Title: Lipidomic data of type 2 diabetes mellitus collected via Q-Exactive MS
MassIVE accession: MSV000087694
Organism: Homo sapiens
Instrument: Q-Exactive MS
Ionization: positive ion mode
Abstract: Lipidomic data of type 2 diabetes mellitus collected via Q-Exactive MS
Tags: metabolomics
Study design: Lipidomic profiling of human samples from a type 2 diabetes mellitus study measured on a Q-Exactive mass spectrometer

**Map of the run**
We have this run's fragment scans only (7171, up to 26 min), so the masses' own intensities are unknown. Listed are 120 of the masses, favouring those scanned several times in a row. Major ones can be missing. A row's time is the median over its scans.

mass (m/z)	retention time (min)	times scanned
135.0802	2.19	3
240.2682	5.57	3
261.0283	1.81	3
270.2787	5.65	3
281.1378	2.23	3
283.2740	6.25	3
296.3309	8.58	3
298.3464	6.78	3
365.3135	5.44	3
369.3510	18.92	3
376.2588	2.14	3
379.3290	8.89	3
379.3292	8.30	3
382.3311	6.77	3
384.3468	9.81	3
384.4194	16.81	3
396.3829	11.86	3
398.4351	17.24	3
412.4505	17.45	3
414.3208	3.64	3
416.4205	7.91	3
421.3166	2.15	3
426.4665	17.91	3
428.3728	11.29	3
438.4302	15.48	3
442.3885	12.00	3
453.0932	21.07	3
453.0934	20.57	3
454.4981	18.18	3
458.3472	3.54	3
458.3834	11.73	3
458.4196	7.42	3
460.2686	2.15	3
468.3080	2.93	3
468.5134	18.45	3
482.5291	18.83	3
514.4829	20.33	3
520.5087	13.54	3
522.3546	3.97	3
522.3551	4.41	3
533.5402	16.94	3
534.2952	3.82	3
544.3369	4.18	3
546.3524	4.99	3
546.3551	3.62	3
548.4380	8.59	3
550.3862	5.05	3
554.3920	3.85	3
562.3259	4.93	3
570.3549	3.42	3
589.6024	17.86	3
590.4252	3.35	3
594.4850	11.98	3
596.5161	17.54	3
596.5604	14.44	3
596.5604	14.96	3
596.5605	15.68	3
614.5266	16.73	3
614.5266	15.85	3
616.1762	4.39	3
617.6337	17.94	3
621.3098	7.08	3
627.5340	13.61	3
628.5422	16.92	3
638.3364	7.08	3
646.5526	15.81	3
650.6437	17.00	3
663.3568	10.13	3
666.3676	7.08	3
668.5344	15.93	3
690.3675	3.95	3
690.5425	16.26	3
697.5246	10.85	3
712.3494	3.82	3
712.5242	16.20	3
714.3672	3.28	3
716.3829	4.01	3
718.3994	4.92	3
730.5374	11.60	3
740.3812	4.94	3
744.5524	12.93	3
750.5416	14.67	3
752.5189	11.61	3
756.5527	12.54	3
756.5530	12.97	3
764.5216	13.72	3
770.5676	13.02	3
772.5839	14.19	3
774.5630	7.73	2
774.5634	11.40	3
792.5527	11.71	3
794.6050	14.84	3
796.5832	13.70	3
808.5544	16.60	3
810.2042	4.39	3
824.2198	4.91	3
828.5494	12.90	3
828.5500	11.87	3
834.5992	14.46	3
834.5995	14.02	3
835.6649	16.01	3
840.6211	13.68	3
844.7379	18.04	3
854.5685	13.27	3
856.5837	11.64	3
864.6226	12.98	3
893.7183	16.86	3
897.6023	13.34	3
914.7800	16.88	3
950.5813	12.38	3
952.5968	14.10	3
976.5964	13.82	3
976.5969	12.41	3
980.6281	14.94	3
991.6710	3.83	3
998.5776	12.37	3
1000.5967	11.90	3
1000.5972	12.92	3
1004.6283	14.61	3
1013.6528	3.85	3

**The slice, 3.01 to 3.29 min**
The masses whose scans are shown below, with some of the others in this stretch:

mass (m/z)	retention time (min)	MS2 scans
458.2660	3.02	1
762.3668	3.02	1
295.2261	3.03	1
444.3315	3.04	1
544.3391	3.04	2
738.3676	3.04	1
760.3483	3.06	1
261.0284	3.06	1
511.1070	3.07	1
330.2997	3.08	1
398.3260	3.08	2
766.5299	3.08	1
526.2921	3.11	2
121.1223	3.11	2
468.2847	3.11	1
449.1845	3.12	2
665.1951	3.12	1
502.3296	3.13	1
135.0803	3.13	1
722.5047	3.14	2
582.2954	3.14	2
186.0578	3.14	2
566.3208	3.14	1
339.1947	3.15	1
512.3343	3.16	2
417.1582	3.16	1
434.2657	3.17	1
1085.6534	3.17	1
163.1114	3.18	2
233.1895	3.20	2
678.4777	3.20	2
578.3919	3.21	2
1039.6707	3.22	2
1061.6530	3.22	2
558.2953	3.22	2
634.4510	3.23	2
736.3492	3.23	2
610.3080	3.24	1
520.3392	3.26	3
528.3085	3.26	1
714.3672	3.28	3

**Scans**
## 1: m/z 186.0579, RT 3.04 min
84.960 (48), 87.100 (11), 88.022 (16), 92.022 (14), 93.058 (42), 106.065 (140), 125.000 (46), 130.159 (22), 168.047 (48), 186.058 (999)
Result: Tentative composition C8H12NO2S+. The call may need more than this one scan. Confidence 0.82.
Annotated peaks:
  88.022 = C3H6NS+ loss of C5H6O2
  93.058 = C6H7N+•
  106.065 = C7H8N+ loss of CH4O2S
  168.047 = C8H10NOS+ loss of H2O
  186.058 = C8H12NO2S+ (precursor)

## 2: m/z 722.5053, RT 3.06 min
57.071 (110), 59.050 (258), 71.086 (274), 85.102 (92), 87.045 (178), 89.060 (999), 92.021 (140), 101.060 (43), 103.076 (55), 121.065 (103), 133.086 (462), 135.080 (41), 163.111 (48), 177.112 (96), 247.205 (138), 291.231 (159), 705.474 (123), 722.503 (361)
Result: [M+NH4]+ of C37H68O12; a weak lead is CCCCCCCCCc1ccc(OCCOCCOCCOCCOCCOCCOCCOCCOCCOCCOCCO)cc1 or something close to it. Confidence 0.52. Likely class: Phenol ethers.
Ranked candidates for C37H68O12 [M+NH4]+:
  0.37 CCCCCCCCCc1ccc(OCCOCCOCCOCCOCCOCCOCCOCCOCCOCCOCCO)cc1
  0.11 CCCCCCC(C)(C)c1ccc(OCCOCCOCCOCCOCCOCCOCCOCCOCCOCCOCCO)cc1
  0.06 CCC(C)CCC(CC)c1ccc(OCCOCCOCCOCCOCCOCCOCCOCCOCCOCCOCCO)cc1
  0.46 something else
Annotated peaks:
  57.071 = C4H9+
  59.050 = C3H7O+
  71.086 = C5H11+
  85.102 = C6H13+
  87.045 = C4H7O2+
  89.060 = C4H9O2+
  101.060 = C5H9O2+
  103.076 = C5H11O2+
  121.065 = C8H9O+
  133.086 = C6H13O3+
  135.080 = C9H11O+
  177.112 = C8H17O4+
  247.205 = C17H27O+
  722.503 = C37H72NO12+ (precursor)

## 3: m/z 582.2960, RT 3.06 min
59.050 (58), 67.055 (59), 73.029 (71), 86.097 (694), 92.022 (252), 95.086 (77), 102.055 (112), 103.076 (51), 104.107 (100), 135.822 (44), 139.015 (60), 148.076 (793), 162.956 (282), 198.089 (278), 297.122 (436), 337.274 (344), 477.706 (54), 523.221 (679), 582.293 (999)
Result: Tentative composition C28H50KNO7P+. A better scan would help confirm this. Confidence 0.72.
Annotated peaks:
  59.050 = C3H7O+
  67.055 = C5H7+
  73.029 = C3H5O2+
  86.097 = C5H12N+
  95.086 = C7H11+
  102.055 = C4H8NO2+
  103.076 = C5H11O2+
  104.107 = C5H14NO+
  148.076 = C9H10NO+
  162.956 = C2H5KO4P+
  337.274 = C21H37O3+
  582.293 = C28H50KNO7P+ (precursor)

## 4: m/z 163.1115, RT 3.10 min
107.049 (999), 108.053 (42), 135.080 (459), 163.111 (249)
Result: Composition C11H15O+; not identified further. Confidence 1.00.
Annotated peaks:
  107.049 = C7H7O+ loss of C4H8
  135.080 = C9H11O+ loss of C2H4
  163.111 = C11H15O+ (precursor)

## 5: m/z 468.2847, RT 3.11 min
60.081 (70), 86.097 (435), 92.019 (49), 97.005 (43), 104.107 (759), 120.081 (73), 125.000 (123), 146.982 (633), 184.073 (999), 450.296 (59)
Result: Small ions: 120.081 C8H10N+, 104.107 C5H14NO+, 86.097 C5H12N+. Often a marker: 104.107 (choline); isomers are possible.

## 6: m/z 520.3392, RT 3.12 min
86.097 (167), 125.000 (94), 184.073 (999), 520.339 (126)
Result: lysophosphatidylcholine; LPC 18:2; C26H50NO7P; [M+H]+.
Annotated peaks:
  86.097 = C5H12N+
  125.000 = C2H6O4P+
  184.073 = C5H15NO4P+
  520.339 = C26H51NO7P+ (precursor)

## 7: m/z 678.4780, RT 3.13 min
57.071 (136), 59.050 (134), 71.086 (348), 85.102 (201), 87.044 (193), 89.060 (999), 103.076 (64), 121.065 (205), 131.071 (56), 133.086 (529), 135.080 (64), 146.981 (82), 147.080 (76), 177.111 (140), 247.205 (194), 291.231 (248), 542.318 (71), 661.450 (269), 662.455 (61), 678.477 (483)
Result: C35H68NO11+; most likely C35H64O11 as [M+NH4]+. No structure assigned. Confidence 0.96. Likely class: Phenol ethers.
Ranked candidates for C35H64O11 [M+NH4]+:
  0.29 CCCCCCCCCc1ccc(OCCOCCOCCOCCOCCOCCOCCOCCOCCOCCO)cc1
  0.14 CCCCCCC(C)(C)c1ccc(OCCOCCOCCOCCOCCOCCOCCOCCOCCOCCO)cc1
  0.06 CC(C)C(C)CC(C)(C)c1ccc(OCCOCCOCCOCCOCCOCCOCCOCCOCCOCCO)cc1
  0.03 CC(C)CCCCCCc1ccc(OCCOCCOCCOCCOCCOCCOCCOCCOCCOCCO)cc1
  0.48 something else
Annotated peaks:
  57.071 = C4H9+
  59.050 = C3H7O+
  71.086 = C5H11+
  85.102 = C6H13+
  87.044 = C4H7O2+
  89.060 = C4H9O2+
  103.076 = C5H11O2+
  121.065 = C8H9O+
  131.071 = C6H11O3+
  133.086 = C6H13O3+
  135.080 = C9H11O+
  147.080 = C10H11O+
  247.205 = C17H27O+
  678.477 = C35H68NO11+ (precursor)

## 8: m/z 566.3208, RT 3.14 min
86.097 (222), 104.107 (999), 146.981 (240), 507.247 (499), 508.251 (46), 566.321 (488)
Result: A weak lead: LPC 20:4, C28H50NO7P, [M+Na]+. Confidence 0.55.
Annotated peaks:
  86.097 = C5H12N+
  104.107 = C5H14NO+
  146.981 = C2H5NaO4P+
  566.321 = C28H50NNaO7P+ (precursor)

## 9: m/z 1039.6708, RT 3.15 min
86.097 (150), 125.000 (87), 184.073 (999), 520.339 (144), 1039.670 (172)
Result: Tentative composition C52H101N2O14P2+. Confidence 0.78. Likely class: Glycerophospholipids.
Annotated peaks:
  86.097 = C5H12N+
  125.000 = C2H6O4P+
  184.073 = C5H15NO4P+
  1039.670 = C52H101N2O14P2+ (precursor)

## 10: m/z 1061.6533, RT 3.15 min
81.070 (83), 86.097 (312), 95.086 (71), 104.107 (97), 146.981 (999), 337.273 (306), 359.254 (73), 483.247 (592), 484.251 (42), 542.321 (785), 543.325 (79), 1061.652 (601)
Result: Composition C52H100N2NaO14P2+; not identified further. Confidence 0.90. Likely class: Glycerophospholipids.
Annotated peaks:
  81.070 = C6H9+
  86.097 = C5H12N+
  95.086 = C7H11+
  104.107 = C5H14NO+
  146.981 = C2H5NaO4P+
  337.273 = C19H38NaO3+
  359.254 = C18H35N2O5+
  1061.652 = C52H100N2NaO14P2+ (precursor)

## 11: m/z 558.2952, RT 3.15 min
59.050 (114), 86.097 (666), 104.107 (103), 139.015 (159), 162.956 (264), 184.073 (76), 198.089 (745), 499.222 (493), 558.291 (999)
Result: Small ions: 104.107 C5H14NO+, 86.097 C5H12N+, 59.050 C3H7O+.

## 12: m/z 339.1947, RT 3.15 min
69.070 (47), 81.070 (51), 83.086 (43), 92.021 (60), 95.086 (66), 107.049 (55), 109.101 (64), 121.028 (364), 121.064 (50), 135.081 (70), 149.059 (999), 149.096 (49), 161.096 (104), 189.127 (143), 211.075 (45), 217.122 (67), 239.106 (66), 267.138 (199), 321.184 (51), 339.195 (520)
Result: Composition C22H27O3+; not identified further. Confidence 0.98.
Annotated peaks:
  69.070 = C5H9+
  81.070 = C6H9+
  83.086 = C6H11+
  95.086 = C7H11+
  107.049 = C7H7O+
  109.101 = C8H13+
  121.028 = C7H5O2+
  121.064 = C8H9O+
  135.081 = C9H11O+
  149.059 = C9H9O2+ loss of C13H18O
  149.096 = C10H13O+ loss of C12H14O2
  161.096 = C11H13O+ loss of C11H14O2
  189.127 = C13H17O+ loss of C9H10O2
  211.075 = C14H11O2+ loss of C8H16O
  217.122 = C14H17O2+ loss of C8H10O
  339.195 = C22H27O3+ (precursor)

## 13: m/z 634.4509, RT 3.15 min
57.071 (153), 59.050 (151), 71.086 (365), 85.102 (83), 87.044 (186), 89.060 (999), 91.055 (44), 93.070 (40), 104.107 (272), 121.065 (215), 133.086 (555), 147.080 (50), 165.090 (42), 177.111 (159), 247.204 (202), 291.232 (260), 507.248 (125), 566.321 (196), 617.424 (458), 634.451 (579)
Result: Composition C33H64NO10+; not identified further. Confidence 1.00.
Annotated peaks:
  57.071 = C4H9+
  59.050 = C3H7O+
  71.086 = C5H11+
  85.102 = C6H13+
  87.044 = C4H7O2+
  89.060 = C4H9O2+
  91.055 = C7H7+
  93.070 = C7H9+
  121.065 = C8H9O+
  133.086 = C6H13O3+
  147.080 = C10H11O+
  291.232 = C19H31O2+
  634.451 = C33H64NO10+ (precursor)

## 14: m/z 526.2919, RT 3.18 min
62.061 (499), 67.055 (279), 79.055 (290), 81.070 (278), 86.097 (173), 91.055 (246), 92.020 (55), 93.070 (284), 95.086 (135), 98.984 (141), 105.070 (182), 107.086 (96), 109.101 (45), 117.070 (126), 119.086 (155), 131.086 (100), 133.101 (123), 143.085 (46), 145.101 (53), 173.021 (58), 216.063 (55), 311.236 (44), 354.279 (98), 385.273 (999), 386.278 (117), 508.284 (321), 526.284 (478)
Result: Fragments are those of a lysophosphatidylethanolamine. Mass fits LPE 22:6, C27H44NO7P, as [M+H]+.
Annotated peaks:
  62.061 = C2H8NO+
  67.055 = C5H7+
  79.055 = C6H7+
  81.070 = C6H9+
  91.055 = C7H7+
  93.070 = C7H9+
  95.086 = C7H11+
  98.984 = H4O4P+
  105.070 = C8H9+
  107.086 = C8H11+
  109.101 = C8H13+
  117.070 = C9H9+
  119.086 = C9H11+
  131.086 = C10H11+
  133.101 = C10H13+
  143.085 = C11H11+
  145.101 = C11H13+
  173.021 = C3H10O6P+
  216.063 = C5H15NO6P+
  311.236 = C15H36O4P+
  354.279 = C24H36NO+ loss of C3H9O6P
  385.273 = C25H37O3+ loss of C2H8NO4P
  508.284 = C27H43NO6P+ loss of H2O

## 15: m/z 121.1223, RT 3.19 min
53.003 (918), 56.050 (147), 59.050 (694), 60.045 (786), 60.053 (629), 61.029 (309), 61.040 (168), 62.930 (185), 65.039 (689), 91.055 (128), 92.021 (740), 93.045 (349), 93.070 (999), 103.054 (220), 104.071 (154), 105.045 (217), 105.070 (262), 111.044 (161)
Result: No annotation.

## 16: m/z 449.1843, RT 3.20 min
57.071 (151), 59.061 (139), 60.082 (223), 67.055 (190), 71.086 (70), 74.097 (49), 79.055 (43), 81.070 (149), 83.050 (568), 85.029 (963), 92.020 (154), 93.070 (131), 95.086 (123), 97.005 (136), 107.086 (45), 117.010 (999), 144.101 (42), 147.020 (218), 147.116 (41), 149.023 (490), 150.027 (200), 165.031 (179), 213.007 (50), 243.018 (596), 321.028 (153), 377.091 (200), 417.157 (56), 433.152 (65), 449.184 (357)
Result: Small ions: 95.086 C7H11+, 93.070 C7H9+, 85.029 C4H5O2+, 83.050 C5H7O+, 81.070 C6H9+, 71.086 C5H11+, 67.055 C5H7+, 59.061 C2H7N2+. Often a marker: 85.029 (the acylcarnitine marker); isomers are possible.

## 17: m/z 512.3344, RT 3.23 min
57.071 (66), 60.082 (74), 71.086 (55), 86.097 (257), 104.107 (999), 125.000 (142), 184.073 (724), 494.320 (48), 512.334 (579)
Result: A weak lead: LPC 16:0;O, C24H50NO8P, [M+H]+. Confidence 0.98.
Annotated peaks:
  57.071 = C4H9+
  60.082 = C3H10N+
  71.086 = C5H11+
  86.097 = C5H12N+
  104.107 = C5H14NO+
  125.000 = C2H6O4P+
  184.073 = C5H15NO4P+
  512.334 = C24H51NO8P+ (precursor)

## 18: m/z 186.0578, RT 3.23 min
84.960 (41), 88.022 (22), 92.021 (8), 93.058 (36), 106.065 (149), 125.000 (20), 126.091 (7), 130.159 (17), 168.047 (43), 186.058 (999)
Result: Tentative composition C8H12NO2S+. Confidence 0.62.
Annotated peaks:
  88.022 = C3H6NS+ loss of C5H6O2
  93.058 = C6H7N+•
  106.065 = C7H8N+ loss of CH4O2S
  126.091 = C7H12NO+ loss of COS
  168.047 = C8H10NOS+ loss of H2O
  186.058 = C8H12NO2S+ (precursor)

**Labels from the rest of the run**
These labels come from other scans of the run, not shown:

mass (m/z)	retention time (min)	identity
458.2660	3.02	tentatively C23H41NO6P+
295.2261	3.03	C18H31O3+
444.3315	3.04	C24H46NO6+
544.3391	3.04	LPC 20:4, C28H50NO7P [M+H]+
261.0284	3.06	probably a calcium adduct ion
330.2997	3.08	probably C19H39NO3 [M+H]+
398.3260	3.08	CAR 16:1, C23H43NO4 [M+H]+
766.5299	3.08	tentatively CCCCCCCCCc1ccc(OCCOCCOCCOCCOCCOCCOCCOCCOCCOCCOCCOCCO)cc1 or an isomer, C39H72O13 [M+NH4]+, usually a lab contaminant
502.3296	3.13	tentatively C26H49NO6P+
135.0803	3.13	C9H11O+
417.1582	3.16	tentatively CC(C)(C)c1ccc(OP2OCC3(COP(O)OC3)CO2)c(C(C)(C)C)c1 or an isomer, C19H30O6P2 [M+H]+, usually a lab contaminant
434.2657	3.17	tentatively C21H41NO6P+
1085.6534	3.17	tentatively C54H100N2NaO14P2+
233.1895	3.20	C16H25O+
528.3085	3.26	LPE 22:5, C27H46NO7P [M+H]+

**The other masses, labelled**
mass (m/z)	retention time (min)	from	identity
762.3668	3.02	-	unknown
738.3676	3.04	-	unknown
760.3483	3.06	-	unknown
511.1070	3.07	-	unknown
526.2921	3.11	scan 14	LPE 22:6, C27H44NO7P [M+H]+
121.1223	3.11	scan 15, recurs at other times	unknown (perhaps background, or a peak's tail)
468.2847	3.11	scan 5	unknown
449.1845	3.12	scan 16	unknown
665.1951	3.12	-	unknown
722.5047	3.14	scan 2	tentatively CCCCCCCCCc1ccc(OCCOCCOCCOCCOCCOCCOCCOCCOCCOCCOCCO)cc1 or an isomer, C37H68O12 [M+NH4]+, usually a lab contaminant
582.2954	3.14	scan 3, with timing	probably [M+K]+ of the molecule that gives 566.3208 (tentatively LPC 20:4)
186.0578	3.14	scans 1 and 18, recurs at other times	tentatively C8H12NO2S+ (perhaps background, or a peak's tail)
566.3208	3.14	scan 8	tentatively LPC 20:4, C28H50NO7P [M+Na]+
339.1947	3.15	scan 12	C22H27O3+
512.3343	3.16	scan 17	tentatively LPC 16:0;O, C24H50NO8P [M+H]+
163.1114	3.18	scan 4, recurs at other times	C11H15O+ (perhaps background, or a peak's tail)
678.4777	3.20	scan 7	probably C35H64O11 [M+NH4]+
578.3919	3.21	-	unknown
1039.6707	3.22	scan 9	tentatively C52H101N2O14P2+
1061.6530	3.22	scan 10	C52H100N2NaO14P2+
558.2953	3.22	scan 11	unknown
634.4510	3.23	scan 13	C33H64NO10+
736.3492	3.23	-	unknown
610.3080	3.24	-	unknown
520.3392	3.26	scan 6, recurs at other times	LPC 18:2, C26H50NO7P [M+H]+ (perhaps background, or a peak's tail)
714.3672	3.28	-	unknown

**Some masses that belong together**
- At 3.14 min, 2 masses probably come from one molecule, tentatively LPC 20:4 (C28H50NO7P): 566.3208 [M+Na]+ and 582.2954 [M+K]+.